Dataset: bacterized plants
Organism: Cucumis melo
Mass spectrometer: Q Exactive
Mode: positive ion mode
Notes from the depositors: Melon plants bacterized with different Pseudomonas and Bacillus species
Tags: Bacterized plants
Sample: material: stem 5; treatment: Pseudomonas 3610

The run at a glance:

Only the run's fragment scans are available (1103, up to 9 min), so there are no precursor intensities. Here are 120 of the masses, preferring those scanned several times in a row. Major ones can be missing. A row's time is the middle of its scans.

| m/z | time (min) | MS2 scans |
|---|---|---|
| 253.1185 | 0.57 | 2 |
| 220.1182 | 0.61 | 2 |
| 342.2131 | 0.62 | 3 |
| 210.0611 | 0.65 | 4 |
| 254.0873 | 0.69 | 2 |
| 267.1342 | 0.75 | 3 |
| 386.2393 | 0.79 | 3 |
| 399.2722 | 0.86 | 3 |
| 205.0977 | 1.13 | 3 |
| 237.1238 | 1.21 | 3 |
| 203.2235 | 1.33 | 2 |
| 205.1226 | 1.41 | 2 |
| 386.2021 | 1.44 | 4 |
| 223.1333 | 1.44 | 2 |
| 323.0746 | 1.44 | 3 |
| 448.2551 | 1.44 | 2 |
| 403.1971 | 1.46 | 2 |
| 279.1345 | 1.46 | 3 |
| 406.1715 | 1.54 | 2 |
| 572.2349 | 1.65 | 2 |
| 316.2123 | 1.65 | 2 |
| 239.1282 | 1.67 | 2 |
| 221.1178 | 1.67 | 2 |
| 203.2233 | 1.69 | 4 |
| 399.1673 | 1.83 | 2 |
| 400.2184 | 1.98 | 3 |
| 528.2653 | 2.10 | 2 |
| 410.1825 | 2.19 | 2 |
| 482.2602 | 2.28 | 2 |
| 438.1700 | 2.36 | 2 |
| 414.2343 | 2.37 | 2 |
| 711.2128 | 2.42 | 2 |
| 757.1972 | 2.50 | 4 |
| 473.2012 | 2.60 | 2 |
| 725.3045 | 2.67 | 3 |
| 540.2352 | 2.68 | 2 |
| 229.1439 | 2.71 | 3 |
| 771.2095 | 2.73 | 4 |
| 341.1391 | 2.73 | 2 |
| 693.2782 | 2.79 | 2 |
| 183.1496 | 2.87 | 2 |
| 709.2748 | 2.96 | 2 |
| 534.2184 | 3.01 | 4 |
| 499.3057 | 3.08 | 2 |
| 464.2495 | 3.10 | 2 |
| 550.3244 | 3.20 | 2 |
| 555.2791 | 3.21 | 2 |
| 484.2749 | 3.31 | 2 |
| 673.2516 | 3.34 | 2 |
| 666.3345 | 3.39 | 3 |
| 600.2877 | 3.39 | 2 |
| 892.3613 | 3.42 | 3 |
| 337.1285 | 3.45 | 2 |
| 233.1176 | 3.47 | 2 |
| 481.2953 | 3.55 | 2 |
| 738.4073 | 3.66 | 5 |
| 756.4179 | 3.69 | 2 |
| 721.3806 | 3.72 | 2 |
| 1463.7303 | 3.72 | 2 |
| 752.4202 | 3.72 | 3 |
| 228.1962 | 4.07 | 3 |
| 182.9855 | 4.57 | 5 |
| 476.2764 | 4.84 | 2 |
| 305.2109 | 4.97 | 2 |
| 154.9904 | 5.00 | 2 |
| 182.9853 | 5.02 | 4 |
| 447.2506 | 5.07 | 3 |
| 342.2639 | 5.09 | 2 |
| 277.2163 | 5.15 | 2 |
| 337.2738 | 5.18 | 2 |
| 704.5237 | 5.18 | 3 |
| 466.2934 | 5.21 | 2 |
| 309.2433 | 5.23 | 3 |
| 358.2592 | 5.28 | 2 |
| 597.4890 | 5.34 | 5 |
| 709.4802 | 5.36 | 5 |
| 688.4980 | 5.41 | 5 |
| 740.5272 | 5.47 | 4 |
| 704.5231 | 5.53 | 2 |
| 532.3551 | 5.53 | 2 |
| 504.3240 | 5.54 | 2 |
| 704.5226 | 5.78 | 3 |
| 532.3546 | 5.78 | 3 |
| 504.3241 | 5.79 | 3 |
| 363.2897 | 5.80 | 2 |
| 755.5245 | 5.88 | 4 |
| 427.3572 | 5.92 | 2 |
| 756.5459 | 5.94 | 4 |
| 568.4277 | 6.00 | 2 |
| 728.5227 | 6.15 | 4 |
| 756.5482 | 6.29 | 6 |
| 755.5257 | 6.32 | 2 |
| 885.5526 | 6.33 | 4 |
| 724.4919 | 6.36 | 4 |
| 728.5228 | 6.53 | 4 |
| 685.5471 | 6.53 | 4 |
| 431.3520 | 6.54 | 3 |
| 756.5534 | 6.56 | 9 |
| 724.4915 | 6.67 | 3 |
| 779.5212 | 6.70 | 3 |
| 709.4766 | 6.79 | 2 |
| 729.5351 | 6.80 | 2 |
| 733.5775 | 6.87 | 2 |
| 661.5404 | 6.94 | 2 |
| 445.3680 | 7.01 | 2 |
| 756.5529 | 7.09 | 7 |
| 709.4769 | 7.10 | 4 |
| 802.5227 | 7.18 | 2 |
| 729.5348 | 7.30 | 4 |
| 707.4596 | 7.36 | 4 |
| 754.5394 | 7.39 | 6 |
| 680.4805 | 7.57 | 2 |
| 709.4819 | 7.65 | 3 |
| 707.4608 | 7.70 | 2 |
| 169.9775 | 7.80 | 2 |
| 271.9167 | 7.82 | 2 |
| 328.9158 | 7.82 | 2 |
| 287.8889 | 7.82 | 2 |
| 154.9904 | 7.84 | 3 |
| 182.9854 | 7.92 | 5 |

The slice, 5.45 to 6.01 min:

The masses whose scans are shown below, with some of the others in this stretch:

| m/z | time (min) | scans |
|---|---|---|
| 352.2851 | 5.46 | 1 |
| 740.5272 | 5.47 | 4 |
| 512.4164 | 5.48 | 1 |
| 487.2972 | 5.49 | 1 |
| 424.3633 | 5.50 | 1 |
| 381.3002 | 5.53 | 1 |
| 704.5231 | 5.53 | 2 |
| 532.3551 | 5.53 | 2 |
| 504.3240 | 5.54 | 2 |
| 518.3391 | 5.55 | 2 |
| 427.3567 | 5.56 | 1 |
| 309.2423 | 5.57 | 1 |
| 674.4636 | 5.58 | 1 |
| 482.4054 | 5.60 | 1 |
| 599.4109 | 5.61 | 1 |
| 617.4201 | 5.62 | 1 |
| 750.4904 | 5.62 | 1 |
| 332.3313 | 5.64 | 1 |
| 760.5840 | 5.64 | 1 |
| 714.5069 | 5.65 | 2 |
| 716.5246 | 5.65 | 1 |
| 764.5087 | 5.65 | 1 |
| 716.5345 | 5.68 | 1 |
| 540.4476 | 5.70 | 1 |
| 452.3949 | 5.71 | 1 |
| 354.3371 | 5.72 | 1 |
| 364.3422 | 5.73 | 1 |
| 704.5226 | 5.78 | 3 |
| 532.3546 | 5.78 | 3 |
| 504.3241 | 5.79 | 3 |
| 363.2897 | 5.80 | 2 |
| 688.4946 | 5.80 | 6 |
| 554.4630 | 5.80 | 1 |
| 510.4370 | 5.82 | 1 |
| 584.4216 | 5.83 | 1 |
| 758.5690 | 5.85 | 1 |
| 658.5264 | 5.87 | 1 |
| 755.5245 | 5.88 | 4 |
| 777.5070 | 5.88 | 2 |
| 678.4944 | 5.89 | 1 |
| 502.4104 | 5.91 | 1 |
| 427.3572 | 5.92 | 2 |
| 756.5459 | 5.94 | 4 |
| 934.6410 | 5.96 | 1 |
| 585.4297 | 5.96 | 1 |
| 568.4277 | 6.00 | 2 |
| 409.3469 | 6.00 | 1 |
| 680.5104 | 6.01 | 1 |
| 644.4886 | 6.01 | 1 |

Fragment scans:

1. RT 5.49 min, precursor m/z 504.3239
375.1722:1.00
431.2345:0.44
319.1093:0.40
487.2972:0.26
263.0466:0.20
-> [M+NH4]+ of C29H43O4P; best candidate, uncertain: CC(C)(C)c1cc2c(c(C(C)(C)C)c1)OP(=O)(O)Oc1c(cc(C(C)(C)C)cc1C(C)(C)C)C2.
Peak formulas, by exact mass: 263.0466 = C13H12O4P+; 319.1093 = C17H20O4P+ (C12H27N lost); 375.1722 = C21H28O4P+ (C8H19N lost); 431.2345 = C25H36O4P+ (C4H11N lost); 487.2972 = C29H44O4P+ (NH3 lost)
Possible structures for C29H43O4P [M+NH4]+ (probability): CC(C)(C)c1cc2c(c(C(C)(C)C)c1)OP(=O)(O)Oc1c(cc(C(C)(C)C)cc1C(C)(C)C)C2: 63%; none of these: 37%

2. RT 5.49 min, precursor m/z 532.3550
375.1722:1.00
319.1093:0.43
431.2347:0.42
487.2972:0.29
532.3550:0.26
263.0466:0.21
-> Precursor loses C2H7N to 487.2972. Formula candidates: C31H51NO4P+ 0.34.

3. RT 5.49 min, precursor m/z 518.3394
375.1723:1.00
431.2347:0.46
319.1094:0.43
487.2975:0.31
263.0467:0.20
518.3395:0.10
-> Precursor loses CH5N to 487.2975. Formula candidates: C30H49NO4P+ 0.33.

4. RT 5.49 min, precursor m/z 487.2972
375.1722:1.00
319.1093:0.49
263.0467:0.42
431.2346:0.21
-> Comes out with scan 1, and the two masses fit one molecule, C29H43O4P, as [M+NH4]+ there and [M+H]+ here. [M+H]+ of C29H43O4P; best candidate, uncertain: CC(C)(C)c1cc2c(c(C(C)(C)C)c1)OP(=O)(O)Oc1c(cc(C(C)(C)C)cc1C(C)(C)C)C2. Class: Organic phosphoric acids and derivatives.
Peak formulas, by exact mass: 263.0467 = C13H12O4P+; 319.1093 = C17H20O4P+ (C12H24 lost); 375.1722 = C21H28O4P+ (C8H16 lost); 431.2346 = C25H36O4P+ (C4H8 lost)
Possible structures for C29H43O4P [M+H]+ (probability): CC(C)(C)c1cc2c(c(C(C)(C)C)c1)OP(=O)(O)Oc1c(cc(C(C)(C)C)cc1C(C)(C)C)C2: 54%; CC(C)(C)c1ccc2c(C(C)(C)C)c1Cc1c(C(C)(C)C)ccc(c1C(C)(C)C)OP(=O)(O)O2: 4%; COP1(=O)Oc2c(cc(C(C)(C)C)cc2C(C)(C)C)-c2cc(C(C)(C)C)cc(C(C)(C)C)c2O1: 4%; CC(C)(C)c1cc2c(c(C(C)(C)C)c1)Cc1c(cc(C(C)(C)C)cc1C(C)(C)C)OP(=O)(O)O2: 4%; none of these: 34%

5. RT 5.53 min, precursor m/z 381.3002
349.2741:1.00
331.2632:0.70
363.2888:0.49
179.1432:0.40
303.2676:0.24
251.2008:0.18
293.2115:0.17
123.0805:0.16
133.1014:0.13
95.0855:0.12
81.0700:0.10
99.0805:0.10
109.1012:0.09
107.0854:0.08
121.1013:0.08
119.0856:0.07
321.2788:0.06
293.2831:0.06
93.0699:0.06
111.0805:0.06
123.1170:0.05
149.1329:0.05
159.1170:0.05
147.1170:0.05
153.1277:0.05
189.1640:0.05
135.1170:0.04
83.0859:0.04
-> Composition C23H41O4+; not identified further.
Peak formulas, by exact mass: 81.0700 = C6H9+; 83.0859 = C6H11+; 93.0699 = C7H9+; 95.0855 = C7H11+; 99.0805 = C6H11O+; 107.0854 = C8H11+; 109.1012 = C8H13+; 111.0805 = C7H11O+; 119.0856 = C9H11+; 121.1013 = C9H13+; 123.0805 = C8H11O+; 123.1170 = C9H15+; 133.1014 = C10H13+; 135.1170 = C10H15+; 147.1170 = C11H15+; 149.1329 = C11H17+; 153.1277 = C10H17O+; 159.1170 = C12H15+; 179.1432 = C12H19O+; 189.1640 = C14H21+ (C9H20O4 lost); 251.2008 = C16H27O2+ (C7H14O2 lost); 293.2115 = C18H29O3+ (C5H12O lost); 293.2831 = C20H37O+ (C3H4O3 lost); 303.2676 = C21H35O+ (C2H6O3 lost); 321.2788 = C21H37O2+ (C2H4O2 lost); 331.2632 = C22H35O2+; 349.2741 = C22H37O3+ (CH4O lost); 363.2888 = C23H39O3+ (H2O lost)

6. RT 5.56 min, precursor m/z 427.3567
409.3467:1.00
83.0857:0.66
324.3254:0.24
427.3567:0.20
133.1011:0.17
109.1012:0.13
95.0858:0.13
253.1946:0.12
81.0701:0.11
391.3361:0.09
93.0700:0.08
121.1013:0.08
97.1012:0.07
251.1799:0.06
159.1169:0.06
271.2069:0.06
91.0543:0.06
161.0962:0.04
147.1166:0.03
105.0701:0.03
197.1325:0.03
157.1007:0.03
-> Ion C29H47O2+, likely [M+H]+ of C29H46O2; structure open. Class: Steroids and steroid derivatives.
Peak formulas, by exact mass: 81.0701 = C6H9+; 83.0857 = C6H11+; 91.0543 = C7H7+; 93.0700 = C7H9+; 95.0858 = C7H11+; 97.1012 = C7H13+; 109.1012 = C8H13+; 121.1013 = C9H13+; 133.1011 = C10H13+; 159.1169 = C12H15+; 253.1946 = C19H25+ (C10H22O2 lost); 271.2069 = C19H27O+ (C10H20O lost); 391.3361 = C29H43+ (2 H2O lost); 409.3467 = C29H45O+ (H2O lost); 427.3567 = C29H47O2+ (precursor)
Possible structures for C29H46O2 [M+H]+ (probability): 7-Oxostigmasterol, CCC(C=CC(C)C1CCC2C3C(=O)C=C4CC(O)CCC4(C)C3CCC12C)C(C)C: 16%; 6-Hydroxystigmasta-4,22-dien-3-one, CCC(C=CC(C)C1CCC2C3CC(O)C4=CC(=O)CCC4(C)C3CCC12C)C(C)C: 13%; CCC(C=CC(C)C1CCC2C3CC(=O)C4CC5OC5CC4(C)C3CCC12C)C(C)C: 10%; none of these: 61%

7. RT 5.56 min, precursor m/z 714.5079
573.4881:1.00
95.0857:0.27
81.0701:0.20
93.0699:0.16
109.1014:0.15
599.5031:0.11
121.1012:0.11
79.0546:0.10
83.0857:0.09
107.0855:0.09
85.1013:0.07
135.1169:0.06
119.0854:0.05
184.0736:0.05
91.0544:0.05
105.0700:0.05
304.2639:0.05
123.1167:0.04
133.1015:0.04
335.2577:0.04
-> Composition C39H73NO8P+; not identified further. Class: Glycerophospholipids.
Peak formulas, by exact mass: 79.0546 = C6H7+; 81.0701 = C6H9+; 83.0857 = C6H11+; 85.1013 = C6H13+; 91.0544 = C7H7+; 93.0699 = C7H9+; 95.0857 = C7H11+; 105.0700 = C8H9+; 107.0855 = C8H11+; 109.1014 = C8H13+; 119.0854 = C9H11+; 121.1012 = C9H13+; 123.1167 = C9H15+; 135.1169 = C10H15+; 184.0736 = C5H15NO4P+; 304.2639 = C20H34NO+; 573.4881 = C37H65O4+ (C2H8NO4P lost)

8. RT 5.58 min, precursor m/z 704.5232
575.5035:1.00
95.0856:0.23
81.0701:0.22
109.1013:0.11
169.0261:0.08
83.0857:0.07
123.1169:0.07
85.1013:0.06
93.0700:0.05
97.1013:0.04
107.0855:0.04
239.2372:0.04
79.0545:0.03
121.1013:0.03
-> Composition C38H75NO8P+; not identified further. Class: Glycerophospholipids.
Peak formulas, by exact mass: 81.0701 = C6H9+; 83.0857 = C6H11+; 85.1013 = C6H13+; 93.0700 = C7H9+; 95.0856 = C7H11+; 97.1013 = C7H13+; 109.1013 = C8H13+; 123.1169 = C9H15+; 169.0261 = C4H10O5P+; 575.5035 = C37H67O4+

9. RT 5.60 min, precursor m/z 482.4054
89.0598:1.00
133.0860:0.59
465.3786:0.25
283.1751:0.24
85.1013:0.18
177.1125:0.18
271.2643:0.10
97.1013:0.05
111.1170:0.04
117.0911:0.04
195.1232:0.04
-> Ion C25H56NO7+, likely [M+NH4]+ of C25H52O7; structure open. Class: Organooxygen compounds.
Peak formulas, by exact mass: 85.1013 = C6H13+; 97.1013 = C7H13+; 111.1170 = C8H15+; 283.1751 = C12H27O7+ (C13H29N lost); 465.3786 = C25H53O7+ (NH3 lost)

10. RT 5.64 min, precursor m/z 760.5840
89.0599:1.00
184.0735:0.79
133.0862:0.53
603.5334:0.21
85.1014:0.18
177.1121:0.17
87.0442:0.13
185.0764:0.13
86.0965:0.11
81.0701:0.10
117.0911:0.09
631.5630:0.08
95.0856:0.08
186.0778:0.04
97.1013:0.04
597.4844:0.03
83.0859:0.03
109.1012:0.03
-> Level 3: PC 34:1 | C42H82NO8P | [M+H]+.
Peak formulas, by exact mass: 81.0701 = C6H9+; 85.1014 = C6H13+; 86.0965 = C5H12N+; 87.0442 = C4H7O2+; 95.0856 = C7H11+; 117.0911 = C6H13O2+; 184.0735 = C5H15NO4P+; 603.5334 = C39H71O4+

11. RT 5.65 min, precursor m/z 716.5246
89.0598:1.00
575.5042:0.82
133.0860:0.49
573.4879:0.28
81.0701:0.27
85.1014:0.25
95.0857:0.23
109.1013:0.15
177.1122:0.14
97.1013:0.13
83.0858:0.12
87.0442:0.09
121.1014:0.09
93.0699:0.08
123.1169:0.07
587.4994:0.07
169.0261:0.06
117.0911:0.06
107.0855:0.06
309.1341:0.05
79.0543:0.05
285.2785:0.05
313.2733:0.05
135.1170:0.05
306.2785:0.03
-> Level 3: PE 34:2 | C39H74NO8P | [M+H]+.
Peak formulas, by exact mass: 79.0543 = C6H7+; 81.0701 = C6H9+; 83.0858 = C6H11+; 85.1014 = C6H13+; 87.0442 = C4H7O2+; 93.0699 = C7H9+; 95.0857 = C7H11+; 97.1013 = C7H13+; 107.0855 = C8H11+; 109.1013 = C8H13+; 117.0911 = C6H13O2+; 121.1014 = C9H13+; 123.1169 = C9H15+; 135.1170 = C10H15+; 169.0261 = C4H10O5P+; 285.2785 = C18H37O2+; 313.2733 = C19H37O3+; 573.4879 = C37H65O4+; 575.5042 = C37H67O4+ (C2H8NO4P lost)

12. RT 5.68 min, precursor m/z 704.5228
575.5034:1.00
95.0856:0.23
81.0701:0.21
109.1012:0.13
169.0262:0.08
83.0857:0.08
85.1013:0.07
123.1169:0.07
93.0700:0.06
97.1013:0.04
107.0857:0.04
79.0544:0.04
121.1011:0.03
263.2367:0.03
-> Composition C38H75NO8P+; not identified further. Class: Glycerophospholipids.
Peak formulas, by exact mass: 81.0701 = C6H9+; 83.0857 = C6H11+; 85.1013 = C6H13+; 93.0700 = C7H9+; 95.0856 = C7H11+; 97.1013 = C7H13+; 109.1012 = C8H13+; 123.1169 = C9H15+; 169.0262 = C4H10O5P+; 575.5034 = C37H67O4+

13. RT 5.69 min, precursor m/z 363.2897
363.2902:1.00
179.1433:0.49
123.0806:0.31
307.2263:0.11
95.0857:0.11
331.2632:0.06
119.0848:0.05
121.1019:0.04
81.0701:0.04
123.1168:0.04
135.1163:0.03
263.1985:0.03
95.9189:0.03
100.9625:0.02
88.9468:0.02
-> Composition C23H39O3+; not identified further.
Peak formulas, by exact mass: 81.0701 = C6H9+; 95.0857 = C7H11+; 119.0848 = C9H11+; 121.1019 = C9H13+; 123.0806 = C8H11O+; 123.1168 = C9H15+; 135.1163 = C10H15+; 179.1433 = C12H19O+ (C11H20O2 lost); 307.2263 = C19H31O3+ (C4H8 lost); 331.2632 = C22H35O2+ (CH4O lost); 363.2902 = C23H39O3+ (precursor)

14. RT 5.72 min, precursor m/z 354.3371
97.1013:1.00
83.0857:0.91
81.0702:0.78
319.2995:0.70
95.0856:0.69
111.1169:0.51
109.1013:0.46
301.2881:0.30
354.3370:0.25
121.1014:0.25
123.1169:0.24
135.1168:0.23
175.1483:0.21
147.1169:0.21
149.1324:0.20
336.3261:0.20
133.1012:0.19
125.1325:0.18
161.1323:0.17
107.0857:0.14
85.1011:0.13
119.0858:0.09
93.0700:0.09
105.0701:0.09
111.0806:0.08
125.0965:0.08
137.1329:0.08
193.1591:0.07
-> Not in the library, but it fragments like a known compound (NCCCCCCCCCCCCCCCC(=O)C1CCCCC1) offset by +15.9949 = +O. 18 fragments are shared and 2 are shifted. Likely C22H43NO2, observed as [M+H]+. The scaffold is a hypothesis.
Peak formulas, by exact mass: 81.0702 = C6H9+; 83.0857 = C6H11+; 85.1011 = C6H13+; 93.0700 = C7H9+; 95.0856 = C7H11+; 97.1013 = C7H13+; 107.0857 = C8H11+; 109.1013 = C8H13+; 111.0806 = C7H11O+; 111.1169 = C8H15+; 121.1014 = C9H13+; 123.1169 = C9H15+; 125.0965 = C8H13O+; 125.1325 = C9H17+; 135.1168 = C10H15+; 149.1324 = C11H17+; 319.2995 = C22H39O+ (H2O + NH3 lost); 354.3370 = C22H44NO2+ (precursor)

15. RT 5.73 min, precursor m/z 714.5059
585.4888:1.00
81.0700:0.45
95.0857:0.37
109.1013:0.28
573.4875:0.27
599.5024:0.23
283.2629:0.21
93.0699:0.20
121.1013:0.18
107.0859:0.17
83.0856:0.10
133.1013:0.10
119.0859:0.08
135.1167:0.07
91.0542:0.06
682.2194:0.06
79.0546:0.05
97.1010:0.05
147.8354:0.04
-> Lipid PE 34:3 (C39H72NO8P, [M+H]+); chains and positions are not fixed.
Peak formulas, by exact mass: 79.0546 = C6H7+; 81.0700 = C6H9+; 83.0856 = C6H11+; 91.0542 = C7H7+; 93.0699 = C7H9+; 95.0857 = C7H11+; 97.1010 = C7H13+; 107.0859 = C8H11+; 109.1013 = C8H13+; 119.0859 = C9H11+; 121.1013 = C9H13+; 133.1013 = C10H13+; 135.1167 = C10H15+; 283.2629 = C18H35O2+; 573.4875 = C37H65O4+ (C2H8NO4P lost); 585.4888 = C38H65O4+

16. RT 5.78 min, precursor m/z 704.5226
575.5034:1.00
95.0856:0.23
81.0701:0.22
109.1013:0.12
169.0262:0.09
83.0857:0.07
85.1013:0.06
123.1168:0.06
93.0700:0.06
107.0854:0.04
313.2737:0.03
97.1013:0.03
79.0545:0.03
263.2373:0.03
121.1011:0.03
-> Composition C38H75NO8P+; not identified further. Class: Glycerophospholipids.
Peak formulas, by exact mass: 81.0701 = C6H9+; 83.0857 = C6H11+; 85.1013 = C6H13+; 93.0700 = C7H9+; 95.0856 = C7H11+; 109.1013 = C8H13+; 123.1168 = C9H15+; 169.0262 = C4H10O5P+; 575.5034 = C37H67O4+

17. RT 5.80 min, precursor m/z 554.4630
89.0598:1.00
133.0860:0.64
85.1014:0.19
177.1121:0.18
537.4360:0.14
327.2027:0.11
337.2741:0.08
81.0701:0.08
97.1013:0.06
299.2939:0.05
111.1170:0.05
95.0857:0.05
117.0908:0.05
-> Ion C29H64NO8+, likely [M+NH4]+ of C29H60O8; structure open. Class: Organooxygen compounds.
Peak formulas, by exact mass: 81.0701 = C6H9+; 85.1014 = C6H13+; 95.0857 = C7H11+; 97.1013 = C7H13+; 111.1170 = C8H15+; 117.0908 = C6H13O2+; 299.2939 = C19H39O2+; 327.2027 = C14H31O8+; 537.4360 = C29H61O8+ (NH3 lost)
Possible structures for C29H60O8 [M+NH4]+ (probability): CCCCCCCCCCCCCCCOCCOCCOCCOCCOCCOCCOCCO: 48%; none of these: 52%

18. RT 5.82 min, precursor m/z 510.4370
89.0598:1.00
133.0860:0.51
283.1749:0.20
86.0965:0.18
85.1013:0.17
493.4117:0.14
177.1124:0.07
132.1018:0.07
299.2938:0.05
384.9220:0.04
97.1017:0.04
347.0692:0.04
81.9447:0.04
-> Ion C27H60NO7+, likely [M+NH4]+ of C27H56O7; structure open.
Peak formulas, by exact mass: 85.1013 = C6H13+; 283.1749 = C12H27O7+; 493.4117 = C27H57O7+ (NH3 lost)
Possible structures for C27H56O7 [M+NH4]+ (probability): CCCCCCCCCCCCCCCOCCOCCOCCOCCOCCOCCO: 50%; none of these: 50%

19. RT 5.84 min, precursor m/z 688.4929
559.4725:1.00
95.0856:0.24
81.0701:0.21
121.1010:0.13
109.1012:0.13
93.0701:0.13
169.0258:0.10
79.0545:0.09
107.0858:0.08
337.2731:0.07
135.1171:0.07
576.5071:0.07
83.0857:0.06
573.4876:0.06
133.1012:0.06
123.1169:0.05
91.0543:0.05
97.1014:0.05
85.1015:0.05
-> Composition C37H71NO8P+; not identified further. Class: Glycerophospholipids.
Peak formulas, by exact mass: 79.0545 = C6H7+; 81.0701 = C6H9+; 83.0857 = C6H11+; 85.1015 = C6H13+; 91.0543 = C7H7+; 93.0701 = C7H9+; 95.0856 = C7H11+; 97.1014 = C7H13+; 107.0858 = C8H11+; 109.1012 = C8H13+; 121.1010 = C9H13+; 123.1169 = C9H15+; 133.1012 = C10H13+; 135.1171 = C10H15+; 169.0258 = C4H10O5P+; 337.2731 = C21H37O3+; 559.4725 = C36H63O4+

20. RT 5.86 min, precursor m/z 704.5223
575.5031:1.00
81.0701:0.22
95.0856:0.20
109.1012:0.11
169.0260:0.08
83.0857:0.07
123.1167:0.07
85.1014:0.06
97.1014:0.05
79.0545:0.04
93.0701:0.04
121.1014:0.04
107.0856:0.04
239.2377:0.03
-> Composition C38H75NO8P+; not identified further.
Peak formulas, by exact mass: 79.0545 = C6H7+; 81.0701 = C6H9+; 83.0857 = C6H11+; 85.1014 = C6H13+; 95.0856 = C7H11+; 97.1014 = C7H13+; 109.1012 = C8H13+; 123.1167 = C9H15+; 169.0260 = C4H10O5P+; 575.5031 = C37H67O4+

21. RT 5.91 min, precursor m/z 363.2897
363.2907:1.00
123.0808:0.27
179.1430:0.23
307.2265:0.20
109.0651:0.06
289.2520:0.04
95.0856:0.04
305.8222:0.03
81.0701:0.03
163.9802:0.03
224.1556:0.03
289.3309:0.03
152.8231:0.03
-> Composition C23H39O3+; not identified further. Class: Fatty Acyls.
Peak formulas, by exact mass: 81.0701 = C6H9+; 95.0856 = C7H11+; 109.0651 = C7H9O+; 123.0808 = C8H11O+; 179.1430 = C12H19O+ (C11H20O2 lost); 289.2520 = C20H33O+ (C3H6O2 lost); 307.2265 = C19H31O3+ (C4H8 lost); 363.2907 = C23H39O3+ (precursor)

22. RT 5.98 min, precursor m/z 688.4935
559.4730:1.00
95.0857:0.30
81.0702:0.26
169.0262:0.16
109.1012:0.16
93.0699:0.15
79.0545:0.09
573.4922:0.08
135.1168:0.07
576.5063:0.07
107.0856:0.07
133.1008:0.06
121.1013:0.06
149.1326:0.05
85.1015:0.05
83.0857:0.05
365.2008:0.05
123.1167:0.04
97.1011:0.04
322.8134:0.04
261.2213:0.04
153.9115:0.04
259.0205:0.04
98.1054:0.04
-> Composition C37H71NO8P+; not identified further. Class: Glycerophospholipids.
Peak formulas, by exact mass: 79.0545 = C6H7+; 81.0702 = C6H9+; 83.0857 = C6H11+; 85.1015 = C6H13+; 93.0699 = C7H9+; 95.0857 = C7H11+; 107.0856 = C8H11+; 109.1012 = C8H13+; 121.1013 = C9H13+; 123.1167 = C9H15+; 133.1008 = C10H13+; 135.1168 = C10H15+; 149.1326 = C11H17+; 169.0262 = C4H10O5P+; 559.4730 = C36H63O4+

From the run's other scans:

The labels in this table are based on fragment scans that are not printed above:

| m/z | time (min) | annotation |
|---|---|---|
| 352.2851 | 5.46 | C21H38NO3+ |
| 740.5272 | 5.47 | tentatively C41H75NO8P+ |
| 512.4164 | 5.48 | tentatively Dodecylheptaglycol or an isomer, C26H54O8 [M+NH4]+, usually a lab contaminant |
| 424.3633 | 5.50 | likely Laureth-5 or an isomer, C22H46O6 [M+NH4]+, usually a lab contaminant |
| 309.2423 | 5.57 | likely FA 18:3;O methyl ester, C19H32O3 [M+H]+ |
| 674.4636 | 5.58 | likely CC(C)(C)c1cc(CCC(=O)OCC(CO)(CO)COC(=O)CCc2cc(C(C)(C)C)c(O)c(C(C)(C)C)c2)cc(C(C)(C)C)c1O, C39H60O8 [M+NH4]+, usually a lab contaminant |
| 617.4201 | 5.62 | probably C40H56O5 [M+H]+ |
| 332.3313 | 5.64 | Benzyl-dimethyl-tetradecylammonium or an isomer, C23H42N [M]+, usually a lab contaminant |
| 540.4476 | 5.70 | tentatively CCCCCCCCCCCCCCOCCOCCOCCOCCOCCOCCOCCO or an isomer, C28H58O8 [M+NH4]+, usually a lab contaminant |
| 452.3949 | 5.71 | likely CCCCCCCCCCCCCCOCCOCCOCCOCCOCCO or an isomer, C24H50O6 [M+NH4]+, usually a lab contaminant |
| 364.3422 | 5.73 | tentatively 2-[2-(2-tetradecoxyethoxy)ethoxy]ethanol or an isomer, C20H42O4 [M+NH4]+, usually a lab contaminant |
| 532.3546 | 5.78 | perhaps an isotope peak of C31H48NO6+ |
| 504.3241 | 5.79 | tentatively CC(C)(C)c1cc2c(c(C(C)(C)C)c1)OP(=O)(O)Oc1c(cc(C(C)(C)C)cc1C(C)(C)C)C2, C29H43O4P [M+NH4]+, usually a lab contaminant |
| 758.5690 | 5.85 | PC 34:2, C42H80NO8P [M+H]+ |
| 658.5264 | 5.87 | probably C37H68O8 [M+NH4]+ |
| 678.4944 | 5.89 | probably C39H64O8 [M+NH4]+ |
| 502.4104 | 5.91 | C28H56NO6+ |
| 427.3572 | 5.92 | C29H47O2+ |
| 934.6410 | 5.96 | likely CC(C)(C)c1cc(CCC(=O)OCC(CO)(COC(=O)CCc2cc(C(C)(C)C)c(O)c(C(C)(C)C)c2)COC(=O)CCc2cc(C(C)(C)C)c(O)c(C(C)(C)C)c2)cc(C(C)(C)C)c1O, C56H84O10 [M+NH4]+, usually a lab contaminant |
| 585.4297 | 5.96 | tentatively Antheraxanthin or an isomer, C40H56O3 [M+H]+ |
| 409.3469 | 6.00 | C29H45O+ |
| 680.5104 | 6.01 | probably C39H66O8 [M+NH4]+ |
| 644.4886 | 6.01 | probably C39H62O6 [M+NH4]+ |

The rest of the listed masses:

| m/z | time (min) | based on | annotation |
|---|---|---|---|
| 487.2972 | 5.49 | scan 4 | tentatively CC(C)(C)c1cc2c(c(C(C)(C)C)c1)OP(=O)(O)Oc1c(cc(C(C)(C)C)cc1C(C)(C)C)C2, C29H43O4P [M+H]+, usually a lab contaminant |
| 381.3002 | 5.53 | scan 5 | C23H41O4+ |
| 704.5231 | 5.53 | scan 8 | C38H75NO8P+ |
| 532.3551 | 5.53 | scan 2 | not assigned |
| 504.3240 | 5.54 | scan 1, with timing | probably [M+NH4]+ of the molecule that gives 487.2972 (C29H43O4P), usually a lab contaminant |
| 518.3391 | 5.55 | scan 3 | not assigned |
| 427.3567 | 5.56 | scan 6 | probably C29H46O2 [M+H]+ |
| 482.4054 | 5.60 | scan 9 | probably C25H52O7 [M+NH4]+ |
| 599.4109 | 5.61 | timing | probably [M+H-H2O]+ of the molecule that gives 617.4201 (C40H56O5) |
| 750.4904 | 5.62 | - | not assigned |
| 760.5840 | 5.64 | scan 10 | PC 34:1, C42H82NO8P [M+H]+ |
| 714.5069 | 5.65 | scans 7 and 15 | PE 34:3, C39H72NO8P [M+H]+ |
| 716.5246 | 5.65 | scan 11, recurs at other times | PE 34:2, C39H74NO8P [M+H]+ (perhaps background, or a peak's tail) |
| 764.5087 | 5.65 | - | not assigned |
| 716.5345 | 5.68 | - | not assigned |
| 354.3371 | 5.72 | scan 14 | probably C22H43NO2 [M+H]+ |
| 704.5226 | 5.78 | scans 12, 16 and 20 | C38H75NO8P+ |
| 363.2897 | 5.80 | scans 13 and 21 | C23H39O3+ |
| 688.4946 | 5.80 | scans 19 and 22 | C37H71NO8P+ |
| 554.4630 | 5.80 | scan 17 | probably C29H60O8 [M+NH4]+ |
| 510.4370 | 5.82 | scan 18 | probably C27H56O7 [M+NH4]+ |
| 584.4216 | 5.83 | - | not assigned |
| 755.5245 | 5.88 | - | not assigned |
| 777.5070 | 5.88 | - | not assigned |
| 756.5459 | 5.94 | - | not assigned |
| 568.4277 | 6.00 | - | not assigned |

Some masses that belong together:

- At 5.49 min, 2 masses probably come from one molecule, tentatively CC(C)(C)c1cc2c(c(C(C)(C)C)c1)OP(=O)(O)Oc1c(cc(C(C)(C)C)cc1C(C)(C)C)C2 (C29H43O4P), usually a lab contaminant: 487.2972 [M+H]+ and 504.3240 [M+NH4]+.
- At 5.62 min, 2 masses probably come from one molecule, C40H56O5: 617.4201 [M+H]+ and 599.4109 [M+H-H2O]+.